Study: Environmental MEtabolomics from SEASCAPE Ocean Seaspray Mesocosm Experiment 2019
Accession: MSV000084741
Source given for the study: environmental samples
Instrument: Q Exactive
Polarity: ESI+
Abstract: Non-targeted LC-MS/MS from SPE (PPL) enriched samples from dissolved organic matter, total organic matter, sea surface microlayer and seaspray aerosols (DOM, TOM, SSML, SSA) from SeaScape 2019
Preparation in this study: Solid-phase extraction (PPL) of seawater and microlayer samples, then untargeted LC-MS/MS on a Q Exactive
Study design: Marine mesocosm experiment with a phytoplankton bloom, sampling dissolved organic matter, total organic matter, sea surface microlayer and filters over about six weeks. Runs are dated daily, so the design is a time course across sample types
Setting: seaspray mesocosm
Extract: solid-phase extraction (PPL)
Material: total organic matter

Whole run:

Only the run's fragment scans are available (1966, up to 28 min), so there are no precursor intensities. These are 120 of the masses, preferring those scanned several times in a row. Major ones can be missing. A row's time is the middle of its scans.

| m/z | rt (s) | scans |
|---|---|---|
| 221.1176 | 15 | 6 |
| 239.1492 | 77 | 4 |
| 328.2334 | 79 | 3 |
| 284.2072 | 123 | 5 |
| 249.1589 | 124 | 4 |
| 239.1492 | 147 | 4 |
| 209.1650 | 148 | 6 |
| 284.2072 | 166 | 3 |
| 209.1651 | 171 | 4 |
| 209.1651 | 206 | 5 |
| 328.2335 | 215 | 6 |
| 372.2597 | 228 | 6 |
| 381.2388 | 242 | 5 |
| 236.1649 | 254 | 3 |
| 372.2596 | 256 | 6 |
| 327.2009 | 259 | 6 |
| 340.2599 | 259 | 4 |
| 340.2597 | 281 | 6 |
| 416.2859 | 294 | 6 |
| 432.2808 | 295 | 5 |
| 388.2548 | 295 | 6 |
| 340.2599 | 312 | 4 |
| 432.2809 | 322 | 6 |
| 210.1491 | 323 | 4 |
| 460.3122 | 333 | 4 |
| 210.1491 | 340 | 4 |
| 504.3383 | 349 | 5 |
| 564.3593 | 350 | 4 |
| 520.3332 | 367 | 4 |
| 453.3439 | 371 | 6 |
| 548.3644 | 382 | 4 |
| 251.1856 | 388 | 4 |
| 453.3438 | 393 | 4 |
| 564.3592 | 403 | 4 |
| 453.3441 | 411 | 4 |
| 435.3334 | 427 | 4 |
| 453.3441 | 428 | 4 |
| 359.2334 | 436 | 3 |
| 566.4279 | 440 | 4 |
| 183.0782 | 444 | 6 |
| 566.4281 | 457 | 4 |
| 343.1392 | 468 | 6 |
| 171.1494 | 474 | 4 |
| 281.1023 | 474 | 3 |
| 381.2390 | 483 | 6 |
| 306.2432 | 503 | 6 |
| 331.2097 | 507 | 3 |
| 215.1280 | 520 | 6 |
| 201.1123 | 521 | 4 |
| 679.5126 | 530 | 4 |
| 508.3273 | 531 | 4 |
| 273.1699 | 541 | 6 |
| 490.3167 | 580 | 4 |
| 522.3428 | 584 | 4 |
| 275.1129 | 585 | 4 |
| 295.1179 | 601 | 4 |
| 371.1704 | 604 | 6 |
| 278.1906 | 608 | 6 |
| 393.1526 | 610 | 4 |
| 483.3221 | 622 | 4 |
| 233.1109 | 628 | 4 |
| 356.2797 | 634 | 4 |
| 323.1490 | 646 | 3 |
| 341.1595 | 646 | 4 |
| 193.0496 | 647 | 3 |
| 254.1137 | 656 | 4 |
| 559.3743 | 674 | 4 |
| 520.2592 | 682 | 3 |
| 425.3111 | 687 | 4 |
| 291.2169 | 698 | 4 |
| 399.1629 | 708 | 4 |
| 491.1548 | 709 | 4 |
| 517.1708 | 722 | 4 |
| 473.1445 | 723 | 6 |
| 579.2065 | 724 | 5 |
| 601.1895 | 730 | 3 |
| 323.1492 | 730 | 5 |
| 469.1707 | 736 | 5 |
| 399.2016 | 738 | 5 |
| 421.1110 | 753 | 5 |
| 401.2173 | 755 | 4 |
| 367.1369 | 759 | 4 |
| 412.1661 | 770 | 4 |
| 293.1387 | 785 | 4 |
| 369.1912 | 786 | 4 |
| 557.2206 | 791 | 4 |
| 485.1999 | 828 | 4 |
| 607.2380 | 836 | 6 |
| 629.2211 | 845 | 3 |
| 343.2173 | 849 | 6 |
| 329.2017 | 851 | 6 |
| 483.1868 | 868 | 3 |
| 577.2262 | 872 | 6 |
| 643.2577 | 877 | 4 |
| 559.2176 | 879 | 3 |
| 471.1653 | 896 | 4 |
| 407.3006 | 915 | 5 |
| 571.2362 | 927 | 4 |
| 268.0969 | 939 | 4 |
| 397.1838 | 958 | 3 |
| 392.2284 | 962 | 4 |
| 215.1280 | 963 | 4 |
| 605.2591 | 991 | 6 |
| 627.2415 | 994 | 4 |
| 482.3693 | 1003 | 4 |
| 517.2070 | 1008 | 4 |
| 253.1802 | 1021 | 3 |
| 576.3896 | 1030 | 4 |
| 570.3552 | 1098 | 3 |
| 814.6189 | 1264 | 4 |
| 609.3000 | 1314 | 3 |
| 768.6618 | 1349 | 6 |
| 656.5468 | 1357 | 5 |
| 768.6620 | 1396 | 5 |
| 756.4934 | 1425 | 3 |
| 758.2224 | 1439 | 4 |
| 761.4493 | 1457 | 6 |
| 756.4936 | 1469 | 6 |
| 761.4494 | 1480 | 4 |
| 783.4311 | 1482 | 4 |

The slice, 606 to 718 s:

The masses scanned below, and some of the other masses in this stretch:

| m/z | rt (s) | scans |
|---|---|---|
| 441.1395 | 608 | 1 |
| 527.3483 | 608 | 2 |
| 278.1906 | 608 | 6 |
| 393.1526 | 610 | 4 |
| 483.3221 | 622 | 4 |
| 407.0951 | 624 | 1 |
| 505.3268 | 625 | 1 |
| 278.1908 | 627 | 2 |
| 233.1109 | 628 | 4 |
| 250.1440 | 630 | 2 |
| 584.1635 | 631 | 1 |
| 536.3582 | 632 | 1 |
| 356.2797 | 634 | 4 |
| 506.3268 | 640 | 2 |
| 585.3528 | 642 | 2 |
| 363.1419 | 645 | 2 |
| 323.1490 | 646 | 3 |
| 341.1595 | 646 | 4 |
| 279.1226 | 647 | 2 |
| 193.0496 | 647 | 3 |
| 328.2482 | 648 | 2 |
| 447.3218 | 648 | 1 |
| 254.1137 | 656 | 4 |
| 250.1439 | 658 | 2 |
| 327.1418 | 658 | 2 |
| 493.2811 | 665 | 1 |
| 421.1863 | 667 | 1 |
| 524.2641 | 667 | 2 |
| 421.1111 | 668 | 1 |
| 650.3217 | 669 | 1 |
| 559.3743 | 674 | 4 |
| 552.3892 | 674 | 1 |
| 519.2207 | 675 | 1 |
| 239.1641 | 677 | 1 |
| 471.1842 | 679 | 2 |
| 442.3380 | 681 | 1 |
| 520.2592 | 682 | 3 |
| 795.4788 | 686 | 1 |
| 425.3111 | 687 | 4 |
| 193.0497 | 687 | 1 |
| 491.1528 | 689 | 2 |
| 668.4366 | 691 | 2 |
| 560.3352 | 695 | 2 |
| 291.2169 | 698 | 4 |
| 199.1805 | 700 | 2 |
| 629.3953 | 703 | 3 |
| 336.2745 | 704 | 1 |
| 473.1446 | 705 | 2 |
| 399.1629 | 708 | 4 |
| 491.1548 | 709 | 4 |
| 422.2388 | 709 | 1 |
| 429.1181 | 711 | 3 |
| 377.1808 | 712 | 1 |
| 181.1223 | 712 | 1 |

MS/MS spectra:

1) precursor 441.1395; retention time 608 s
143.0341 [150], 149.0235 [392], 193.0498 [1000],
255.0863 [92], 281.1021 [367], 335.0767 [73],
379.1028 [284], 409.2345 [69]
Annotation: Assigned product ions: 379.1028 C18H19O9+, 281.1021 C14H17O6+, 193.0498 C10H9O4+, 149.0235 C8H5O3+. The ion is C20H25O11+. (p = 0.97)

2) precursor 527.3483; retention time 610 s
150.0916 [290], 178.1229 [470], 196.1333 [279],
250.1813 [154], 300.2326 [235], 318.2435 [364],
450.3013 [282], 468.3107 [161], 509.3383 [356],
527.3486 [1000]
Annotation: The ion is C31H47N2O5+. (p = 0.98)

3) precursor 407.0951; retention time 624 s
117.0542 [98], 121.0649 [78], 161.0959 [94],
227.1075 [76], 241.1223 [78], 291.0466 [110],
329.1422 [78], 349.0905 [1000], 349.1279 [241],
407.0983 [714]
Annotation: Low-mass fragments fit 161.0959 C11H13O+, 121.0649 C8H9O+. Tentative formulas, best first: C23H19O5S+ 0.17. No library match.

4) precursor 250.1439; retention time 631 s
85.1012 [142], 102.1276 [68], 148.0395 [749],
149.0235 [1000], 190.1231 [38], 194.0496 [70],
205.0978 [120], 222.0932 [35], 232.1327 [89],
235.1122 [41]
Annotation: The ion is C14H20NO3+. (p = 1.00) Likely class: Benzene and substituted derivatives.

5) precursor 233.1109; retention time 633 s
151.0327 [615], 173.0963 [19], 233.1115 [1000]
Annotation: Likely formula C13H16N2S ([M+H]+, ion C13H17N2S+). (p = 0.96).
Structure candidates for C13H16N2S [M+H]+, most likely first:
- N-Cyclohexyl-1,3-benzothiazol-2-amine, c1ccc2sc(NC3CCCCC3)nc2c1, p=0.33
- none of these, p=0.67

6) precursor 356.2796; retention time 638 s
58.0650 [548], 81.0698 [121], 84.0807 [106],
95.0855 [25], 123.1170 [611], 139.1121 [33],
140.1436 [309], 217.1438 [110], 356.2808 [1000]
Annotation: The ion is C20H38NO4+. (p = 1.00)

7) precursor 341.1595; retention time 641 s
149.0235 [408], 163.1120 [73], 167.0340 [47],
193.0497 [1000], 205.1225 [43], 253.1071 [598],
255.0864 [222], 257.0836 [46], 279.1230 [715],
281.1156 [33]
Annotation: Likely formula C17H24O7 ([M+H]+, ion C17H25O7+). (p = 0.96) Likely class: Benzene and substituted derivatives.

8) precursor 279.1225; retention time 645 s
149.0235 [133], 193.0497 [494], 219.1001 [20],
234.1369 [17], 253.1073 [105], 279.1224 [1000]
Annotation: The ion is C15H19O5+. (p = 0.99).
Structure candidates for C15H20O6 [M+H-H2O]+, most likely first:
- CC(C)(CO)COC(=O)c1ccc(C(=O)OCCO)cc1, p=0.16
- none of these, p=0.84

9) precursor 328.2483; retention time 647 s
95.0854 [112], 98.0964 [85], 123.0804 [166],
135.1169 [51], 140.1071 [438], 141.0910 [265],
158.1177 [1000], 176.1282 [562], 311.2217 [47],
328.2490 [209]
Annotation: [M+H]+ of C18H33NO4; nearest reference CC(C)CC1NC(=O)CCCCCCCC(C)OC(=O)CC1O, or a close isomer.

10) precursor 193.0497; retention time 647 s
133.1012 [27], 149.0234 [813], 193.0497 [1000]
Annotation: The ion is C10H9O4+. (p = 0.98).
Structure candidates, most likely first:
- 4-[(2-hydroxyethoxy)carbonyl]benzoic acid, O=C(O)c1ccc(C(=O)OCCO)cc1 as [M+H-H2O]+, p=0.14
- 3,4-dihydro-2,5-benzodioxocine-1,6-dione, O=C1OCCOC(=O)c2ccccc21 as [M+H]+, p=0.09
- 3,6-dioxabicyclo[6.3.1]dodeca-1(12),8,10-triene-2,7-dione, O=C1OCCOC(=O)c2cccc1c2 as [M+H]+, p=0.07
- 3,6-dioxabicyclo[6.2.2]dodeca-1(10),8,11-triene-2,7-dione, O=C1OCCOC(=O)c2ccc1cc2 as [M+H]+, p=0.05
- none of these, p=0.65

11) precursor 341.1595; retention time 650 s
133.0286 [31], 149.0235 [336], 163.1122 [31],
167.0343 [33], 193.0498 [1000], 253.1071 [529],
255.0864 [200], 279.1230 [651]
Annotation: Likely formula C17H24O7 ([M+H]+, ion C17H25O7+). (p = 0.96) Likely class: Benzene and substituted derivatives.

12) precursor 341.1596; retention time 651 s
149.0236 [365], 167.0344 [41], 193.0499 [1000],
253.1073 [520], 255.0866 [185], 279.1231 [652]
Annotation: Likely formula C17H24O7 ([M+H]+, ion C17H25O7+). (p = 0.96)

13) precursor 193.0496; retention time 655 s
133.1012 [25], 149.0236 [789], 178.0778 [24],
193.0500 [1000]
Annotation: The ion is C10H9O4+. (p = 0.98).
Structure candidates, most likely first:
- 4-[(2-hydroxyethoxy)carbonyl]benzoic acid, O=C(O)c1ccc(C(=O)OCCO)cc1 as [M+H-H2O]+, p=0.14
- 3,4-dihydro-2,5-benzodioxocine-1,6-dione, O=C1OCCOC(=O)c2ccccc21 as [M+H]+, p=0.09
- 3,6-dioxabicyclo[6.3.1]dodeca-1(12),8,10-triene-2,7-dione, O=C1OCCOC(=O)c2cccc1c2 as [M+H]+, p=0.07
- 3,6-dioxabicyclo[6.2.2]dodeca-1(10),8,11-triene-2,7-dione, O=C1OCCOC(=O)c2ccc1cc2 as [M+H]+, p=0.05
- none of these, p=0.65

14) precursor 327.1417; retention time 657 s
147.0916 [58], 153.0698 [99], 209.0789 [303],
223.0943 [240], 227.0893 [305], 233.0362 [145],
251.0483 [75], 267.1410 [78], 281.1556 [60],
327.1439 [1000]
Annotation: Low-mass fragments fit 147.0916 C9H11N2+. Tentative formulas, best first: C14H24NaO7+ 0.10. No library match.

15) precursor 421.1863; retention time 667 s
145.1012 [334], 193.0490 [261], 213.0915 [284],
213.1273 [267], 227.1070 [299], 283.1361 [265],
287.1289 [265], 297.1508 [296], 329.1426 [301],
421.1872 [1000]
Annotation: Tentative composition C22H29O8+. (p = 0.83)

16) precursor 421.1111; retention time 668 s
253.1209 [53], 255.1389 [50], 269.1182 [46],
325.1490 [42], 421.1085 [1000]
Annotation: Tentative composition C18H22NaO10+. Another ion of the same compound would help confirm this. (p = 0.60)

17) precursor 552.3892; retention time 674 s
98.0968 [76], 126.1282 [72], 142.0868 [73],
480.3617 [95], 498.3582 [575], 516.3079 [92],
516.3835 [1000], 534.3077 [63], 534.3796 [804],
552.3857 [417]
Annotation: Mass differences fit H2O to 534.3796, 3 H2O to 498.3582. Tentative composition C31H54NO7+. (p = 0.80)

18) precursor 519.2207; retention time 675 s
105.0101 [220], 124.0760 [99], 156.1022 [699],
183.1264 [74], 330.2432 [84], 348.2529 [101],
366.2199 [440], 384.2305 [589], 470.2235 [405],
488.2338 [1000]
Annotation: Low-mass fragments fit 156.1022 C8H14NO2+, 124.0760 C7H10NO+. No formula scored well. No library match.

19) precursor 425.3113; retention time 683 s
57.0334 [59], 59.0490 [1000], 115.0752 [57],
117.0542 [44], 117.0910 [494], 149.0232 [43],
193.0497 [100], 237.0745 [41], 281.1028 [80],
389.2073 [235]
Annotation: Tentative: PPG (7) (C21H44O8, [M+H]+), CC(O)COC(C)COC(C)COC(C)COC(C)COC(C)COC(C)CO, or a close isomer. Class: Organic oxygen compounds / Organooxygen compounds.

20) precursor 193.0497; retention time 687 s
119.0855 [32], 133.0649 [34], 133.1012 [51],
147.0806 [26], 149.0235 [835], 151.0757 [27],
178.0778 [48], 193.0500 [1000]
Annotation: The ion is C10H9O4+. (p = 0.98).
Structure candidates, most likely first:
- 4-[(2-hydroxyethoxy)carbonyl]benzoic acid, O=C(O)c1ccc(C(=O)OCCO)cc1 as [M+H-H2O]+, p=0.14
- 3,4-dihydro-2,5-benzodioxocine-1,6-dione, O=C1OCCOC(=O)c2ccccc21 as [M+H]+, p=0.09
- 3,6-dioxabicyclo[6.3.1]dodeca-1(12),8,10-triene-2,7-dione, O=C1OCCOC(=O)c2cccc1c2 as [M+H]+, p=0.07
- 3,6-dioxabicyclo[6.2.2]dodeca-1(10),8,11-triene-2,7-dione, O=C1OCCOC(=O)c2ccc1cc2 as [M+H]+, p=0.05
- none of these, p=0.65

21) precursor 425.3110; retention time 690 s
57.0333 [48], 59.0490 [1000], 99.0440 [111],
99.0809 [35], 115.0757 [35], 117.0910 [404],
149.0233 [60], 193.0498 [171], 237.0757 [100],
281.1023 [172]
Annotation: Formula C21H44O8, ion [M+H]+. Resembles PPG (7) (C(C)(O)COC(C)COC(C)COC(C)COC(C)COC(C)COC(C)CO) but not peak for peak; possibly an isomer.

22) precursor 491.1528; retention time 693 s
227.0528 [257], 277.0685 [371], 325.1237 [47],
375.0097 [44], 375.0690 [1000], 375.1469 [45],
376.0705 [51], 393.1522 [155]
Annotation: Likely formula C22H28O11 ([M+Na]+, ion C22H28NaO11+). (p = 0.95)

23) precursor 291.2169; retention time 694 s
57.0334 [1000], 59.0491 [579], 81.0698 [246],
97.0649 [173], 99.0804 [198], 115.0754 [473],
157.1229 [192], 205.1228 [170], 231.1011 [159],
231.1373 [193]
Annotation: Fragment formulas: 115.0754 C6H11O2+, 81.0698 C6H9+, 59.0491 C3H7O+, 57.0334 C3H5O+. Likely formula C15H30O5 ([M+H]+, ion C15H31O5+). (p = 0.92).
Structure candidates, most likely first:
- C=CCOCC(C)OCC(C)OCC(C)OCC(C)O as [M+H]+, p=0.24
- 2-[2-[2-(2-prop-2-enoxypropoxy)propoxy]propoxy]propan-1-ol, C=CCOC(C)COC(C)COC(C)COC(C)CO as [M+H]+, p=0.08
- PPG (5), CC(O)COC(C)COC(C)COC(C)COC(C)CO as [M+H-H2O]+, p=0.04
- none of these, p=0.64

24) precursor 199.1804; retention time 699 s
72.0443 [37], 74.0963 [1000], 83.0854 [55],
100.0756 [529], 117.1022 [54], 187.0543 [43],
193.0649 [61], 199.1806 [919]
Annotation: Likely formula C11H22N2O ([M+H]+, ion C11H23N2O+). (p = 0.94). Likely class: Organic carbonic acids and derivatives.
Structure candidates for C11H22N2O [M+H]+, most likely first:
- 3-cyclohexyl-1,1-diethylurea, CCN(CC)C(=O)NC1CCCCC1, p=0.20
- none of these, p=0.80

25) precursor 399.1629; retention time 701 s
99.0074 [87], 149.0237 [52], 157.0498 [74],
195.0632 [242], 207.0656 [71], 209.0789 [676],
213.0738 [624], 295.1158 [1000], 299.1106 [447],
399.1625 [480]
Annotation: Likely formula C17H28O9 ([M+Na]+, ion C17H28NaO9+). (p = 0.98). Likely class: Carboxylic acids and derivatives.
Structure candidates for C17H28O9 [M+Na]+, most likely first:
- COC(=O)CC(C)OC(=O)CC(C)OC(=O)CC(C)OC(=O)CC(C)O (in silico), p=0.20
- none of these, p=0.80

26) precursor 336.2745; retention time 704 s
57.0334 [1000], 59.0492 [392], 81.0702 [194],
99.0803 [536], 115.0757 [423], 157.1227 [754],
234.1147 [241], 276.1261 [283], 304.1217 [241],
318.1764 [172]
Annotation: Likely formula C17H34O5 ([M+NH4]+, ion C17H38NO5+). (p = 0.93).
Structure candidates for C17H34O5 [M+NH4]+, most likely first:
- C=CCOCC(C)OCC(C)OCC(C)OCC(C)OCC (in silico), p=0.09
- C=CCOC(C)COC(C)COC(C)COC(C)COCC (in silico), p=0.08
- none of these, p=0.83

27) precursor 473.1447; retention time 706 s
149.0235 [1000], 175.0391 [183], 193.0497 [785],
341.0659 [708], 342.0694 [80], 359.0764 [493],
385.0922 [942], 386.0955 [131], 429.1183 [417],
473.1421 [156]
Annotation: Tentatively O=C1OCCOCCOC(=O)c2cccc(c2)C(=O)OCCOCCOC(=O)c2cccc1c2 or a related isomer (C24H24O10, [M+H]+). (p = 0.52) Likely class: Carboxylic acids and derivatives.

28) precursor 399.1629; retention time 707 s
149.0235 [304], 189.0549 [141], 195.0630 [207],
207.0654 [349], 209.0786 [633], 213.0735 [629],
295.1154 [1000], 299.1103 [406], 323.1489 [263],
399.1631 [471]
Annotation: Likely formula C17H28O9 ([M+Na]+, ion C17H28NaO9+). (p = 0.95).
Structure candidates for C17H28O9 [M+Na]+, most likely first:
- COC(=O)CC(C)OC(=O)CC(C)OC(=O)CC(C)OC(=O)CC(C)O (in silico), p=0.20
- none of these, p=0.80

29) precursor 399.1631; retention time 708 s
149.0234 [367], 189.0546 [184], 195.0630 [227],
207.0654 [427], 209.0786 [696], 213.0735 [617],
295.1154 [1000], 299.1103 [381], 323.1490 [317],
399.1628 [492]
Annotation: Fragment formulas: 295.1154 C13H20NaO6+, 213.0735 C8H14NaO5+, 209.0786 C9H14NaO4+. Likely formula C17H28O9 ([M+Na]+, ion C17H28NaO9+). (p = 0.94). Likely class: Carboxylic acids and derivatives.
Structure candidates for C17H28O9 [M+Na]+, most likely first:
- COC(=O)CC(C)OC(=O)CC(C)OC(=O)CC(C)OC(=O)CC(C)O (in silico), p=0.20
- none of these, p=0.80

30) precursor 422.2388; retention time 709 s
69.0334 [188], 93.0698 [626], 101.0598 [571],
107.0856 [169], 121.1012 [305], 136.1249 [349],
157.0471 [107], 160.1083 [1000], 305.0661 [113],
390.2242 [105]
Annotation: Tentative composition C19H36NO9+. (p = 0.51)

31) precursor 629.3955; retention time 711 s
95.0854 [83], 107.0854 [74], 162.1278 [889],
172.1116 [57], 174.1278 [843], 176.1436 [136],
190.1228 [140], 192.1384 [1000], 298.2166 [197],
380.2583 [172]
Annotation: Low-mass fragments fit 174.1278 C12H16N+, 162.1278 C11H16N+, 107.0854 C8H11+, 95.0854 C7H11+. Tentative formulas, best first: C39H53N2O5+ 0.47. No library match.

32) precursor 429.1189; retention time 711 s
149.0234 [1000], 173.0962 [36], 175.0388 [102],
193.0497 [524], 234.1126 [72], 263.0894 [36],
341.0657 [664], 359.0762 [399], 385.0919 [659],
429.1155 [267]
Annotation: Assigned ions: 385.0919 C20H17O8+, 341.0657 C18H13O7+, 149.0234 C8H5O3+. Likely formula C22H20O9 ([M+H]+, ion C22H21O9+). (p = 0.85). Likely class: Carboxylic acids and derivatives.
Structure candidates for C22H20O9 [M+H]+, most likely first:
- O=C1OCCOCCOC(=O)c2cccc(c2)C(=O)OCCOC(=O)c2cccc1c2, p=0.27
- O=C1OCCOCCOC(=O)c2ccc(cc2)C(=O)OCCOC(=O)c2ccc1cc2, p=0.27
- none of these, p=0.46

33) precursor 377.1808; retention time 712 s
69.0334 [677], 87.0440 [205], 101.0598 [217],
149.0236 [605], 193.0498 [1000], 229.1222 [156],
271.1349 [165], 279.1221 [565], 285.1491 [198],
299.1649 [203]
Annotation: Comes out with scan 25, and the two masses fit one molecule, C17H28O9, as [M+Na]+ there and [M+H]+ here. That would make the ion C17H29O9+.

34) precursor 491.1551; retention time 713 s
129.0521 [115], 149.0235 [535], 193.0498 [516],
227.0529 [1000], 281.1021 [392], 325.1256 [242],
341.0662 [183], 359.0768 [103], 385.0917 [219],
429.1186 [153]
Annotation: The ion is C24H27O11+. (p = 0.97) Likely class: Carboxylic acids and derivatives. This scan alone may not settle the call.

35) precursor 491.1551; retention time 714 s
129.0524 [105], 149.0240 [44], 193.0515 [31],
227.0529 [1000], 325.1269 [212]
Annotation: The ion is C24H27O11+. This scan alone may not settle the call.

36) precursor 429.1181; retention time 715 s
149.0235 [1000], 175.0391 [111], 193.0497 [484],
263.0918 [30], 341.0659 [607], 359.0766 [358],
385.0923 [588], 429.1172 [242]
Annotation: The ion is C22H21O9+. (p = 0.99)

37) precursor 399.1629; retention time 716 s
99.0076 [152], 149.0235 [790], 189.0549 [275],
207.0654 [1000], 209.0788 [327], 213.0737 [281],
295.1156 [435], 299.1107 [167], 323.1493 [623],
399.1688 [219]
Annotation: Likely formula C17H28O9 ([M+Na]+, ion C17H28NaO9+). (p = 0.88). Likely class: Carboxylic acids and derivatives. This scan alone may not settle the call.
Structure candidates for C17H28O9 [M+Na]+, most likely first:
- COC(=O)CC(C)OC(=O)CC(C)OC(=O)CC(C)OC(=O)CC(C)O (in silico), p=0.16
- none of these, p=0.84

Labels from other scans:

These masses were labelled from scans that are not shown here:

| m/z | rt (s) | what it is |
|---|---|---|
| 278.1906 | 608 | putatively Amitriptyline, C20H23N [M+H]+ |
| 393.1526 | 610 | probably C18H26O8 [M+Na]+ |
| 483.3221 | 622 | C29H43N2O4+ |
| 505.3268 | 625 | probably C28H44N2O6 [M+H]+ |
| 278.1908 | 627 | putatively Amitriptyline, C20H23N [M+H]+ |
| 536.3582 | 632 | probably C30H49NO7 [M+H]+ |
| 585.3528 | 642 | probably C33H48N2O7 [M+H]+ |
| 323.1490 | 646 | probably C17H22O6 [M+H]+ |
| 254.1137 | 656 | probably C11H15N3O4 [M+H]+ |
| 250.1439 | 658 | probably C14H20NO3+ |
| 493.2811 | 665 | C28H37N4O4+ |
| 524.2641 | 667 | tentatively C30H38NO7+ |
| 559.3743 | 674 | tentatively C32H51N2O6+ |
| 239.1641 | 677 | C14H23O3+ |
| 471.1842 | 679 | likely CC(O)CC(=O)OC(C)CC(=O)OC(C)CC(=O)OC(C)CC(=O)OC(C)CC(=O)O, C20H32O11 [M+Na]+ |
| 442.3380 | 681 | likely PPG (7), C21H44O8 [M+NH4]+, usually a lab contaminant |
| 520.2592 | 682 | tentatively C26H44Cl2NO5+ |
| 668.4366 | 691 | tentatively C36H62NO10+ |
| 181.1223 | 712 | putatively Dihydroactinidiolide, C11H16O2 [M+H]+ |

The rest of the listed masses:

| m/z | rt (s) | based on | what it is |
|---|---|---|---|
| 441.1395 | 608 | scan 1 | C20H25O11+ |
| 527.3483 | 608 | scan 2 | C31H47N2O5+ |
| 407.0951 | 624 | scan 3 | unlabelled |
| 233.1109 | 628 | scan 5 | probably C13H16N2S [M+H]+ |
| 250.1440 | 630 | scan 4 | C14H20NO3+ |
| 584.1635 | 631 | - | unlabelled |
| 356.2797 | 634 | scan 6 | C20H38NO4+ |
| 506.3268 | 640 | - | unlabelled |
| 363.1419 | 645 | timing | probably [M+Na]+ of the molecule that gives 341.1595 (C17H24O7) |
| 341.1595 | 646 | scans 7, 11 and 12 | probably C17H24O7 [M+H]+ |
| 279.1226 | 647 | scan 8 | C15H19O5+ |
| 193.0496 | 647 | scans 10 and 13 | C10H9O4+ |
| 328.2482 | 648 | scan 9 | tentatively CC(C)CC1NC(=O)CCCCCCCC(C)OC(=O)CC1O or an isomer, C18H33NO4 [M+H]+ |
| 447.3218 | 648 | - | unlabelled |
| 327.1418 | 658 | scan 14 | unlabelled |
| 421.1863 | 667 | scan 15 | tentatively C22H29O8+ |
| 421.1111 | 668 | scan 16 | tentatively C18H22NaO10+ |
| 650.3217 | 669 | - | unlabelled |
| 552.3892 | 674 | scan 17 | tentatively C31H54NO7+ |
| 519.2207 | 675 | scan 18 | unlabelled |
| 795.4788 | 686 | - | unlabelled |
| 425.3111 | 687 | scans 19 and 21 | tentatively PPG (7) or an isomer, C21H44O8 [M+H]+, usually a lab contaminant |
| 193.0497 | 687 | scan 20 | C10H9O4+ |
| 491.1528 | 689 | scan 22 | probably C22H28O11 [M+Na]+ |
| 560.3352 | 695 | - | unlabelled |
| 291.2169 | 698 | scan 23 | probably C15H30O5 [M+H]+ |
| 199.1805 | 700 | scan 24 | probably C11H22N2O [M+H]+ |
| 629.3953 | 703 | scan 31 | unlabelled |
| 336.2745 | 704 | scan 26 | probably C17H34O5 [M+NH4]+ |
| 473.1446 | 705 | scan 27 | tentatively O=C1OCCOCCOC(=O)c2cccc(c2)C(=O)OCCOCCOC(=O)c2cccc1c2 or an isomer, C24H24O10 [M+H]+, usually a lab contaminant |
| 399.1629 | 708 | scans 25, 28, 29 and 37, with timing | probably [M+Na]+ of the molecule that gives 377.1808 (C17H28O9) |
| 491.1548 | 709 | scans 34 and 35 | probably C24H27O11+ |
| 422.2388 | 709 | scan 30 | tentatively C19H36NO9+ |
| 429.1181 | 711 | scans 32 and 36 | probably C22H20O9 [M+H]+ |
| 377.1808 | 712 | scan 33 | probably C17H28O9 [M+H]+ |

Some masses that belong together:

- At 646 s, 2 masses probably come from one molecule, C17H24O7: 341.1595 [M+H]+ and 363.1419 [M+Na]+.
- At 712 s, 2 masses probably come from one molecule, C17H28O9: 377.1808 [M+H]+ and 399.1629 [M+Na]+.